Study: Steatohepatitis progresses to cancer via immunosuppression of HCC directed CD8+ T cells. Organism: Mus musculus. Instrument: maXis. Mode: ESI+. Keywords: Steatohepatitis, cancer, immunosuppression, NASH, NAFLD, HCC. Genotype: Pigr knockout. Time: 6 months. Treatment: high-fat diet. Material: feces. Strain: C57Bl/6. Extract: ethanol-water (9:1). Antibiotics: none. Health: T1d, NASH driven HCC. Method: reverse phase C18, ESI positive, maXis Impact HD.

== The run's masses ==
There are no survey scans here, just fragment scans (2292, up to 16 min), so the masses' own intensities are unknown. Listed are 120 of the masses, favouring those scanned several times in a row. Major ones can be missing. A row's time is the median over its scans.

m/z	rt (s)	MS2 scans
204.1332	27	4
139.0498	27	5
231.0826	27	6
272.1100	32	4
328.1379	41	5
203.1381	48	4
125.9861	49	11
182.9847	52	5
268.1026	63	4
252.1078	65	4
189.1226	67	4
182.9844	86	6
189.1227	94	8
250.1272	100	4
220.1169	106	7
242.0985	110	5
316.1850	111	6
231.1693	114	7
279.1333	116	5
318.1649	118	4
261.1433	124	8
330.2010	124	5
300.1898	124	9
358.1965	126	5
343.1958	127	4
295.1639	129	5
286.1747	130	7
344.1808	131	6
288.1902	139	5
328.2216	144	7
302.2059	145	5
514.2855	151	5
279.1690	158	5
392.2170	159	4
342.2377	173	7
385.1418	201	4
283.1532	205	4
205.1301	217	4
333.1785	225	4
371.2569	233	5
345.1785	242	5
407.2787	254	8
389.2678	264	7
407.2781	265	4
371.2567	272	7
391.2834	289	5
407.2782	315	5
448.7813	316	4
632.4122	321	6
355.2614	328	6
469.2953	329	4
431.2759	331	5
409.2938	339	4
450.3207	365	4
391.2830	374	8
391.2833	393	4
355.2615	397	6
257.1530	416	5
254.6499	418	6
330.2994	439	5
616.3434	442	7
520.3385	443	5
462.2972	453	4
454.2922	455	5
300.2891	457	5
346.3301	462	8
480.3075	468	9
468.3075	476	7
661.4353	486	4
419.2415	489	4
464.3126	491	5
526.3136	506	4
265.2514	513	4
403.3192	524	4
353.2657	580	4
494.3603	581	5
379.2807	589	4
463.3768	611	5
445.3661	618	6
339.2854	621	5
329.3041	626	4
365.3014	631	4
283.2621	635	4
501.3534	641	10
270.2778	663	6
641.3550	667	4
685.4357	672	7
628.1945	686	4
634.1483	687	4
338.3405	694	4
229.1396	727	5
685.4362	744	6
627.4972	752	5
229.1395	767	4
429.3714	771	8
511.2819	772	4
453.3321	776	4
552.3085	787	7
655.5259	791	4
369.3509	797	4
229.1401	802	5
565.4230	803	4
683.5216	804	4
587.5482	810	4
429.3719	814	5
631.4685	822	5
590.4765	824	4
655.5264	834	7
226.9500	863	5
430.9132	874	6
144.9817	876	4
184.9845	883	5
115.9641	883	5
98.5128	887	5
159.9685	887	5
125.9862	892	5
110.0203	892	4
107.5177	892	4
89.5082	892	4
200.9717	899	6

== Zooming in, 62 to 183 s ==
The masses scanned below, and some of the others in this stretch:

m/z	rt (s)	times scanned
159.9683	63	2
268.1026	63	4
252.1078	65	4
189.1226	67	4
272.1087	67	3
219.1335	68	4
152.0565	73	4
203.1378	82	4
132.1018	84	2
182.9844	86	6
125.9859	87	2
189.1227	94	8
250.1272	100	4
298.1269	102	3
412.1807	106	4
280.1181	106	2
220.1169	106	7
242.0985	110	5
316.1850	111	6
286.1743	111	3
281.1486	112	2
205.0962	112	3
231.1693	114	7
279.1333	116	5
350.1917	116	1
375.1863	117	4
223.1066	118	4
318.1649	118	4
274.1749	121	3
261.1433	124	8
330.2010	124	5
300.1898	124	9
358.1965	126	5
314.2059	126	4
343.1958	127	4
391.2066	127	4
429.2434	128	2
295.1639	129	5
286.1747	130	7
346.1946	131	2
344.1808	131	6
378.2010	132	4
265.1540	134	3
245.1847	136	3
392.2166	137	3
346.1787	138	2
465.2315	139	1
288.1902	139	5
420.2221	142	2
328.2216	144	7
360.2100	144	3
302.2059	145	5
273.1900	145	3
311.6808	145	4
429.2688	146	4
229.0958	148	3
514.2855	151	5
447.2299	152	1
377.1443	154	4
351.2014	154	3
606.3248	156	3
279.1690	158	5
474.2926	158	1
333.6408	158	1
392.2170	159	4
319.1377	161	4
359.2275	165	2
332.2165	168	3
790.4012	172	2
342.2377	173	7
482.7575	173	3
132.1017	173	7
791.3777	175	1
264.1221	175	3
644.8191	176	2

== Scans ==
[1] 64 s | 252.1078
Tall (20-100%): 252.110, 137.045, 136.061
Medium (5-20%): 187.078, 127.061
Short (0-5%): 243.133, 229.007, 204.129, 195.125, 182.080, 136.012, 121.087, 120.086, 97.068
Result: Tentatively Deoxyadenosine, Nc1ncnc2c1ncn2C1CC(O)C(CO)O1 (C10H13N5O3, [M+H]+).
Annotated peaks: 127.061 = C4H7N4O+ loss of C6H7NO2; 136.061 = C5H6N5+ loss of C5H8O3; 137.045 = C5H5N4O+ loss of C5H9NO2; 252.110 = precursor
Structure candidates for C10H13N5O3 [M+H]+, most likely first: Deoxyadenosine, Nc1ncnc2c1ncn2C1CC(O)C(CO)O1 56%; 5'-deoxyadenosine, CC1OC(n2cnc3c(N)ncnc32)C(O)C1O 4%; cordycepin, Nc1ncnc2c1ncn2C1OC(CO)CC1O 4%; something else 36%

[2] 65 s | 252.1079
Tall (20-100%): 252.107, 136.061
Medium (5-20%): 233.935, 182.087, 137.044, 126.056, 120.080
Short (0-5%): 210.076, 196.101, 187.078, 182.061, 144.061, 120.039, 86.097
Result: Ion C10H14N5O3+, likely [M+H]+ of C10H13N5O3; structure open.
Annotated peaks: 120.080 = C8H10N+ loss of C2H4N4O3; 126.056 = C6H8NO2+ loss of C4H6N4O; 136.061 = C5H6N5+ loss of C5H8O3; 137.044 = C5H5N4O+ loss of C5H9NO2; 252.107 = precursor

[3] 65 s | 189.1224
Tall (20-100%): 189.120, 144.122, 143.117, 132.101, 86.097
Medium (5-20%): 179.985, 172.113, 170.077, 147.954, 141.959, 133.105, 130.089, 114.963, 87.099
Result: Neutral losses: CH2O2 to 143.117. Formula candidates: C8H17N2O3+, score 0.60. Top candidate: [M+H]+ of C8H16N2O3. Under C8H17N2O3+: fragments: 143.117 C7H15N2O+, 132.101 C6H14NO2+, 86.097 C5H12N+. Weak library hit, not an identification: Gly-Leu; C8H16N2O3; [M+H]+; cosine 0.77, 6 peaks.

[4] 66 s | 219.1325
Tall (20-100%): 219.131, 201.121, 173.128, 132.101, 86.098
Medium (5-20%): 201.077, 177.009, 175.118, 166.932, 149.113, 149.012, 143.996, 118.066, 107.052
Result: Neutral losses: H2O to 201.121, CH2O2 to 173.128. No formula scored well. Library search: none.

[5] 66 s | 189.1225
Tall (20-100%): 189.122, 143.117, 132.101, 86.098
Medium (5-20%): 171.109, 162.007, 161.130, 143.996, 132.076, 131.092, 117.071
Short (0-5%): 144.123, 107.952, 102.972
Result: [M+H]+ of C8H16N2O3; probably Gly-Leu, CC(C)CC(NC(=O)CN)C(=O)O or a near isomer. A better scan would help confirm this.
Annotated peaks: 86.098 = C5H12N+ loss of C3H5NO3; 132.101 = C6H14NO2+ loss of C2H3NO; 143.117 = C7H15N2O+ loss of CH2O2; 161.130 = C7H17N2O2+ loss of CO; 189.122 = precursor

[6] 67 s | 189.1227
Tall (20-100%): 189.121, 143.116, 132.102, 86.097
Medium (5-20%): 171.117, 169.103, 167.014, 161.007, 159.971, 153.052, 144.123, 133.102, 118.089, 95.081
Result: [M+H]+ of C8H16N2O3; probably Gly-Leu, CC(C)CC(NC(=O)CN)C(=O)O or a near isomer. Likely class: Carboxylic acids and derivatives. A better scan would help confirm this.
Annotated peaks: 86.097 = C5H12N+ loss of C3H5NO3; 132.102 = C6H14NO2+ loss of C2H3NO; 189.121 = precursor

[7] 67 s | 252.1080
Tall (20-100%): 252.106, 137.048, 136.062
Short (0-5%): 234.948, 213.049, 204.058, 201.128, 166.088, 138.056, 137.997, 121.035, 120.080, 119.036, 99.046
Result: Tentatively Deoxyadenosine, Nc1ncnc2c1ncn2C1CC(O)C(CO)O1 (C10H13N5O3, [M+H]+).
Annotated peaks: 136.062 = C5H6N5+ loss of C5H8O3
Structure candidates for C10H13N5O3 [M+H]+, most likely first: Deoxyadenosine, Nc1ncnc2c1ncn2C1CC(O)C(CO)O1 58%; 5'-deoxyadenosine, CC1OC(n2cnc3c(N)ncnc32)C(O)C1O 4%; cordycepin, Nc1ncnc2c1ncn2C1OC(CO)CC1O 4%; something else 34%

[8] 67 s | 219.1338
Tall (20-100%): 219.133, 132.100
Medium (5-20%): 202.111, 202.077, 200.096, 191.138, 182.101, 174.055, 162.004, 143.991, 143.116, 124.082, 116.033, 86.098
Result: Ion C9H19N2O4+, likely [M+H]+ of C9H18N2O4; structure open.

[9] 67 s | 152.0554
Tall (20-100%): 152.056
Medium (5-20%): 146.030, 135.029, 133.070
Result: Ion formula C5H6N5O+; adduct and structure open.

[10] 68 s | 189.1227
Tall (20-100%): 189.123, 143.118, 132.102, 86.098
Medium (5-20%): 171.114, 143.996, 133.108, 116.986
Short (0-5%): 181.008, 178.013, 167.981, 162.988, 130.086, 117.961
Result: [M+H]+ of C8H16N2O3; probably Gly-Leu, CC(C)CC(NC(=O)CN)C(=O)O or a near isomer. Likely class: Carboxylic acids and derivatives. A better scan would help confirm this.
Annotated peaks: 130.086 = C6H12NO2+ loss of C2H5NO; 132.102 = C6H14NO2+ loss of C2H3NO; 143.118 = C7H15N2O+ loss of CH2O2; 171.114 = C8H15N2O2+ loss of H2O; 189.123 = precursor

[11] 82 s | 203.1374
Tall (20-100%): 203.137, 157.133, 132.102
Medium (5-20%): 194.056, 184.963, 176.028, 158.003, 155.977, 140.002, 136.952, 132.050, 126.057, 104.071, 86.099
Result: Ion C9H19N2O3+, likely [M+H]+ of C9H18N2O3; structure open. Likely class: Carboxylic acids and derivatives.
Annotated peaks: 104.071 = C4H10NO2+ loss of C5H9NO; 132.102 = C6H14NO2+ loss of C3H5NO; 157.133 = C8H17N2O+ loss of CH2O2; 203.137 = precursor
Structure candidates for C9H18N2O3 [M+H]+, most likely first: Ala-Leu, CC(C)CC(NC(=O)C(C)N)C(=O)O 35%; Ala-Ile, CCC(C)C(NC(=O)C(C)N)C(=O)O 20%; 3-methyl-2-[[2-(methylamino)acetyl]amino]pentanoic acid, CCC(C)C(NC(=O)CNC)C(=O)O 4%; something else 41%

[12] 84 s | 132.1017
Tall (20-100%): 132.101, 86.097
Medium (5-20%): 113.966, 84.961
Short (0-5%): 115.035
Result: Ion C6H14NO2+, likely [M+H]+ of C6H13NO2; structure open. Likely class: Carboxylic acids and derivatives.
Annotated peaks: 86.097 = C5H12N+ loss of CH2O2; 132.101 = precursor
Structure candidates for C6H13NO2 [M+H]+, most likely first: Leucine, CC(C)CC(N)C(=O)O 30%; Isoleucine, CCC(C)C(N)C(=O)O 7%; something else 63%

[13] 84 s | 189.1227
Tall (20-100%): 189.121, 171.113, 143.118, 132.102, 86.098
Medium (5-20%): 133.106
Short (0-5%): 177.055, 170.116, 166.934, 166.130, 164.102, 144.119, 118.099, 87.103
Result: C8H16N2O3, seen as [M+H]+. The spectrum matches Gly-Leu, CC(C)CC(NC(=O)CN)C(=O)O (MSI level 2). Isomers are not excluded.
Annotated peaks: 132.102 = C6H14NO2+ loss of C2H3NO; 143.118 = C7H15N2O+ loss of CH2O2; 171.113 = C8H15N2O2+ loss of H2O; 189.121 = precursor

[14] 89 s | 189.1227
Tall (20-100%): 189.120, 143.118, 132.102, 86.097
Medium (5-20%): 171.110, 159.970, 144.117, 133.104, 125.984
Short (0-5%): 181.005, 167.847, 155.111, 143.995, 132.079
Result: Level 2: Gly-Leu | C8H16N2O3 | [M+H]+ | CC(C)CC(NC(=O)CN)C(=O)O Regioisomers cannot be ruled out by MS2. Compound class: Organic acids and derivatives / Carboxylic acids and derivatives.
Annotated peaks: 86.097 = C5H12N+ loss of C3H5NO3; 132.102 = C6H14NO2+ loss of C2H3NO; 143.118 = C7H15N2O+ loss of CH2O2

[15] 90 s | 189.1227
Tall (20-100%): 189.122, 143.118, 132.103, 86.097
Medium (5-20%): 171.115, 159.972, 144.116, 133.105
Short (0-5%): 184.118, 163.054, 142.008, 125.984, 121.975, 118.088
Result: Ion formula C8H17N2O3+; adduct and structure open. Likely class: Carboxylic acids and derivatives.
Annotated peaks: 86.097 = C5H12N+ loss of C3H5NO3; 132.103 = C6H14NO2+ loss of C2H3NO; 143.118 = C7H15N2O+ loss of CH2O2; 189.122 = precursor

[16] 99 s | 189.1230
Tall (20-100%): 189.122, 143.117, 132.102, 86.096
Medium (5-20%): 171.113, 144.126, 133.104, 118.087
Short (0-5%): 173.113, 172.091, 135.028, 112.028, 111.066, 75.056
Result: Ion C8H17N2O3+, likely [M+H]+ of C8H16N2O3; structure open. Likely class: Carboxylic acids and derivatives.
Annotated peaks: 75.056 = C2H7N2O+ loss of C6H10O2; 86.096 = C5H12N+ loss of C3H5NO3; 118.087 = C5H12NO2+ loss of C3H5NO; 132.102 = C6H14NO2+ loss of C2H3NO; 143.117 = C7H15N2O+ loss of CH2O2; 171.113 = C8H15N2O2+ loss of H2O; 189.122 = precursor
Structure candidates for C8H16N2O3 [M+H]+, most likely first: Gly-Ile, CCC(C)C(NC(=O)CN)C(=O)O 17%; something else 83%

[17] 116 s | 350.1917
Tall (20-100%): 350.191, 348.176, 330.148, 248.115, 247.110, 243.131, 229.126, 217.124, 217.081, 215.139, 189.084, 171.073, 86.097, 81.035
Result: Ion formula probably C14H28N3O7+. Another ion of the same compound would help confirm this.

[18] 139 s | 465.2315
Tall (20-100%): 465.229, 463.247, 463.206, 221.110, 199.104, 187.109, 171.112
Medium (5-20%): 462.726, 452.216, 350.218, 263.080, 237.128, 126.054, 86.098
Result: Ion formula C20H34N4NaO7+; adduct and structure open. Another ion of the same compound would help confirm this.
Annotated peaks: 86.098 = C5H12N+; 237.128 = C17H17O+; 350.218 = C16H32NO7+ loss of C4H2N3Na; 465.229 = precursor

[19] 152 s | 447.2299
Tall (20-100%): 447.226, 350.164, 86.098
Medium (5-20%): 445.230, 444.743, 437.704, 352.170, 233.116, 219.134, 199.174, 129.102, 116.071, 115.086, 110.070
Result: Small ions: 116.071 C5H10NO2+, 115.086 C5H11N2O+, 86.098 C5H12N+. Often a marker: 86.098 (leucine or isoleucine immonium); isomers are possible. No formula scored well. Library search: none.

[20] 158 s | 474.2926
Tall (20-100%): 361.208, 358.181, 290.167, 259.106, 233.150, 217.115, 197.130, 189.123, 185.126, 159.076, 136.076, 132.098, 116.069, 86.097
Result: Small ions: 116.069 C5H10NO2+, 86.097 C5H12N+. Often a marker: 86.097 (leucine or isoleucine immonium); isomers are possible. No formula scored well. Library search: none.

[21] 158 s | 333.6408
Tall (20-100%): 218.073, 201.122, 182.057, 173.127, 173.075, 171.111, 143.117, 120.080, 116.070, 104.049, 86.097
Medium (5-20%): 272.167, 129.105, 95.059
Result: Small ions: 116.070 C5H10NO2+, 104.049 C7H6N+, 86.097 C5H12N+. Often a marker: 86.097 (leucine or isoleucine immonium); isomers are possible. No formula scored well. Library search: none.

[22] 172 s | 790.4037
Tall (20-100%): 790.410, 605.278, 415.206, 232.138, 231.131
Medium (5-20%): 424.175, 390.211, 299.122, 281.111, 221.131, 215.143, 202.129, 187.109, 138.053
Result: No formula scored well. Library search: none.

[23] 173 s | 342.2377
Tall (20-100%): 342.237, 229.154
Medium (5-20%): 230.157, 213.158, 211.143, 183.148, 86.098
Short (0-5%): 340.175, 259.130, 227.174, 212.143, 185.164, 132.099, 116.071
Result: [M+H]+ of C17H31N3O4; a weak lead is diprotin A, CCC(C)C(N)C(=O)N1CCCC1C(=O)NC(C(=O)O)C(C)CC or something close to it.
Annotated peaks: 86.098 = C5H12N+; 183.148 = C10H19N2O+ loss of C7H13NO3; 211.143 = C11H19N2O2+ loss of C6H13NO2; 213.158 = C11H21N2O2+ loss of C6H11NO2; 229.154 = C11H21N2O3+ loss of C6H11NO; 342.237 = precursor
Structure candidates for C17H31N3O4 [M+H]+, most likely first: diprotin A, CCC(C)C(N)C(=O)N1CCCC1C(=O)NC(C(=O)O)C(C)CC 15%; something else 85%

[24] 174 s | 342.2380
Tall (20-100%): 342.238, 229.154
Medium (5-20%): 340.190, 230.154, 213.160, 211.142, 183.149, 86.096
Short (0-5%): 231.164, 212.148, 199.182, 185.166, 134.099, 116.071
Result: [M+H]+ of C17H31N3O4; probably diprotin A, CCC(C)C(N)C(=O)N1CCCC1C(=O)NC(C(=O)O)C(C)CC or a near isomer.
Annotated peaks: 86.096 = C5H12N+; 183.149 = C10H19N2O+ loss of C7H13NO3; 185.166 = C10H21N2O+ loss of C7H11NO3; 211.142 = C11H19N2O2+ loss of C6H13NO2; 213.160 = C11H21N2O2+ loss of C6H11NO2; 229.154 = C11H21N2O3+ loss of C6H11NO; 230.154 = C15H20NO+; 342.238 = precursor
Structure candidates for C17H31N3O4 [M+H]+, most likely first: diprotin A, CCC(C)C(N)C(=O)N1CCCC1C(=O)NC(C(=O)O)C(C)CC 38%; Ile-Pro-Leu, CCC(C)C(N)C(=O)N1CCCC1C(=O)NC(CC(C)C)C(=O)O 6%; Leu-Pro-Ile, CCC(C)C(NC(=O)C1CCCN1C(=O)C(N)CC(C)C)C(=O)O 5%; something else 51%

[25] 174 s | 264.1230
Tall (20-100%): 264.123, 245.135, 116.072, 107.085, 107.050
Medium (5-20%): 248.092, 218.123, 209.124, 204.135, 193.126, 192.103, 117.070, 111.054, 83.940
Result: Ion C14H18NO4+, likely [M+H]+ of C14H17NO4; structure open.

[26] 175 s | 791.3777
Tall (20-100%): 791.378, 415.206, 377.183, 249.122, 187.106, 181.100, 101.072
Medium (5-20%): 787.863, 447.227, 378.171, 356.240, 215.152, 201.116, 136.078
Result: Small ions: 101.072 C4H9N2O+. No formula scored well. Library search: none.

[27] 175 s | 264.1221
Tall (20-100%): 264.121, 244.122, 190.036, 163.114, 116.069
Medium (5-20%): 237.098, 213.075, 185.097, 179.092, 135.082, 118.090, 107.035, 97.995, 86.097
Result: Ion formula probably C14H18NO4+.

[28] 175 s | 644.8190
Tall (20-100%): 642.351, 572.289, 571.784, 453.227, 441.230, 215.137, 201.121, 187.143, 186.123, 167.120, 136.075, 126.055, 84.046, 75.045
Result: Small ions: 75.045 C3H7O2+. No formula scored well. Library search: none.

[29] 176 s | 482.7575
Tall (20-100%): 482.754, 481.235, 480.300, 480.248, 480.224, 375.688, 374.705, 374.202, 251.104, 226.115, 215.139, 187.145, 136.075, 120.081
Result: Small ions: 120.081 C8H10N+. Often a marker: 120.081 (phenylalanine immonium); isomers are possible. No formula scored well. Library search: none.

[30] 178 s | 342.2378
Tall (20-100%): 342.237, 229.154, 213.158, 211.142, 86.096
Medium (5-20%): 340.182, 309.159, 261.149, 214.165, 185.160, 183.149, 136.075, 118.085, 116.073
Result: [M+H]+ of C17H31N3O4; a weak lead is diprotin A, CCC(C)C(N)C(=O)N1CCCC1C(=O)NC(C(=O)O)C(C)CC or something close to it.
Annotated peaks: 86.096 = C5H12N+; 118.085 = C5H12NO2+; 136.075 = C8H10NO+; 183.149 = C10H19N2O+ loss of C7H13NO3; 213.158 = C11H21N2O2+ loss of C6H11NO2; 229.154 = C11H21N2O3+ loss of C6H11NO; 342.237 = precursor
Structure candidates for C17H31N3O4 [M+H]+, most likely first: diprotin A, CCC(C)C(N)C(=O)N1CCCC1C(=O)NC(C(=O)O)C(C)CC 15%; something else 85%

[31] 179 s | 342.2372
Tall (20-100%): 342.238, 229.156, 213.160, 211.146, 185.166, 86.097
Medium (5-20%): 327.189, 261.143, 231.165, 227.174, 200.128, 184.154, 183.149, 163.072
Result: Ion formula probably C17H32N3O4+.
Annotated peaks: 86.097 = C5H12N+; 163.072 = C5H11N2O4+ loss of C12H21N; 183.149 = C10H19N2O+ loss of C7H13NO3; 185.166 = C10H21N2O+ loss of C7H11NO3; 200.128 = C10H18NO3+ loss of C7H14N2O; 211.146 = C11H19N2O2+ loss of C6H13NO2; 213.160 = C11H21N2O2+ loss of C6H11NO2; 227.174 = C12H23N2O2+ loss of C5H9NO2; 229.156 = C11H21N2O3+ loss of C6H11NO; 342.238 = precursor

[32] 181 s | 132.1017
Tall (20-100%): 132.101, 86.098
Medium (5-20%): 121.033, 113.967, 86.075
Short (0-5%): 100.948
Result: [M+H]+ of C6H13NO2; a weak lead is Leucine, CC(C)CC(N)C(=O)O or something close to it. Likely class: Carboxylic acids and derivatives.
Annotated peaks: 86.098 = C5H12N+ loss of CH2O2; 132.101 = precursor

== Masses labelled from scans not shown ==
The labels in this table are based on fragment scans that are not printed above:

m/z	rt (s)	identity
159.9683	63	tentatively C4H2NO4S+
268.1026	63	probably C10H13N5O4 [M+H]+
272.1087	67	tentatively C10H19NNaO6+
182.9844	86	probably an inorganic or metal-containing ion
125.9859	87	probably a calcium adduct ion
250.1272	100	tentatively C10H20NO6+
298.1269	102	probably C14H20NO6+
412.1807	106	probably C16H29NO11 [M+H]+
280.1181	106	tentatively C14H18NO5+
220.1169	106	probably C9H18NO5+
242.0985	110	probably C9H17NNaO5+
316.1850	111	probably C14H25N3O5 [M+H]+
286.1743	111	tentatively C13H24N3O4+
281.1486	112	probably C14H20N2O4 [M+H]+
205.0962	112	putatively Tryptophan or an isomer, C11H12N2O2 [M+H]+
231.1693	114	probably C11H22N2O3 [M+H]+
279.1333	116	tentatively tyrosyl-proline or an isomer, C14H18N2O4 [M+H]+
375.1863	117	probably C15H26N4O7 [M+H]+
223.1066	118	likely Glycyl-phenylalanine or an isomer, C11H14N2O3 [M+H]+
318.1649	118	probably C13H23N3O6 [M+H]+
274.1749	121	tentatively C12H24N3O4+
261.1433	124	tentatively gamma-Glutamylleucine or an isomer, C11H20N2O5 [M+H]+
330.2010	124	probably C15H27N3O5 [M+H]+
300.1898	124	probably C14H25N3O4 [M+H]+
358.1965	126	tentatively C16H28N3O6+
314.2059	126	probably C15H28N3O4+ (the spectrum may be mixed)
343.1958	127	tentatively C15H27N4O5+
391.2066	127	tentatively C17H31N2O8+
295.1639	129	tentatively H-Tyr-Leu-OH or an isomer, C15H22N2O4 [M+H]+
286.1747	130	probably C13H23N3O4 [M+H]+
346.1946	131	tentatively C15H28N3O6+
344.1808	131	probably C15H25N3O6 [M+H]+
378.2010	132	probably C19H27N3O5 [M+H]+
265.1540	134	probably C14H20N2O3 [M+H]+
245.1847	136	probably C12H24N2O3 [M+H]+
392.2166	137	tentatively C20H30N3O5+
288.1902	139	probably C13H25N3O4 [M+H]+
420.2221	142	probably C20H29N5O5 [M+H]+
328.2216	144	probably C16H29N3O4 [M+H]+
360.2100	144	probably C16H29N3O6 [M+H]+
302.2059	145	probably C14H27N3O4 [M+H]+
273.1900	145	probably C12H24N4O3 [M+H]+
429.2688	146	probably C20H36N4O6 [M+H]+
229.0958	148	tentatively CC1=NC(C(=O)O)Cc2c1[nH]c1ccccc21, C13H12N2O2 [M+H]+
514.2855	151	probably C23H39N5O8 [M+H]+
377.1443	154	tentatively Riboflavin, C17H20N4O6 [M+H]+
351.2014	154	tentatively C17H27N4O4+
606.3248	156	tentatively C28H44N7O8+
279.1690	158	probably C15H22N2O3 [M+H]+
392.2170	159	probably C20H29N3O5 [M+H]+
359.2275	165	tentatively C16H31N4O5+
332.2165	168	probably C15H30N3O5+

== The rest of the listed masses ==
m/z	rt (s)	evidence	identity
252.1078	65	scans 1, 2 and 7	tentatively Deoxyadenosine, C10H13N5O3 [M+H]+
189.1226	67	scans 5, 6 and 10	likely Gly-Leu or an isomer, C8H16N2O3 [M+H]+
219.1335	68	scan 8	probably C9H18N2O4 [M+H]+
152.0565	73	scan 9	probably C5H6N5O+
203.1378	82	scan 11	probably C9H18N2O3 [M+H]+
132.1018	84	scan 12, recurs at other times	probably C6H13NO2 [M+H]+ (perhaps background, or a peak's tail)
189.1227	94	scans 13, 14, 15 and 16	putatively Gly-Leu or an isomer, C8H16N2O3 [M+H]+
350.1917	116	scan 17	tentatively C14H28N3O7+
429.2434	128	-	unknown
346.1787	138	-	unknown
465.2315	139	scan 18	probably C20H34N4NaO7+
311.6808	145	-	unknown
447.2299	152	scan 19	unknown
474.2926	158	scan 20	unknown
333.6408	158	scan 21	unknown
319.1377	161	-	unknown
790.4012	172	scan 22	unknown
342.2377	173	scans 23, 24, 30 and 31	likely diprotin A or an isomer, C17H31N3O4 [M+H]+
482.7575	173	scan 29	unknown
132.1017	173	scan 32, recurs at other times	tentatively Leucine or an isomer, C6H13NO2 [M+H]+ (perhaps background, or a peak's tail)
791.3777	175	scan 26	unknown
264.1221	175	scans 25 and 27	probably C14H17NO4 [M+H]+
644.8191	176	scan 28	unknown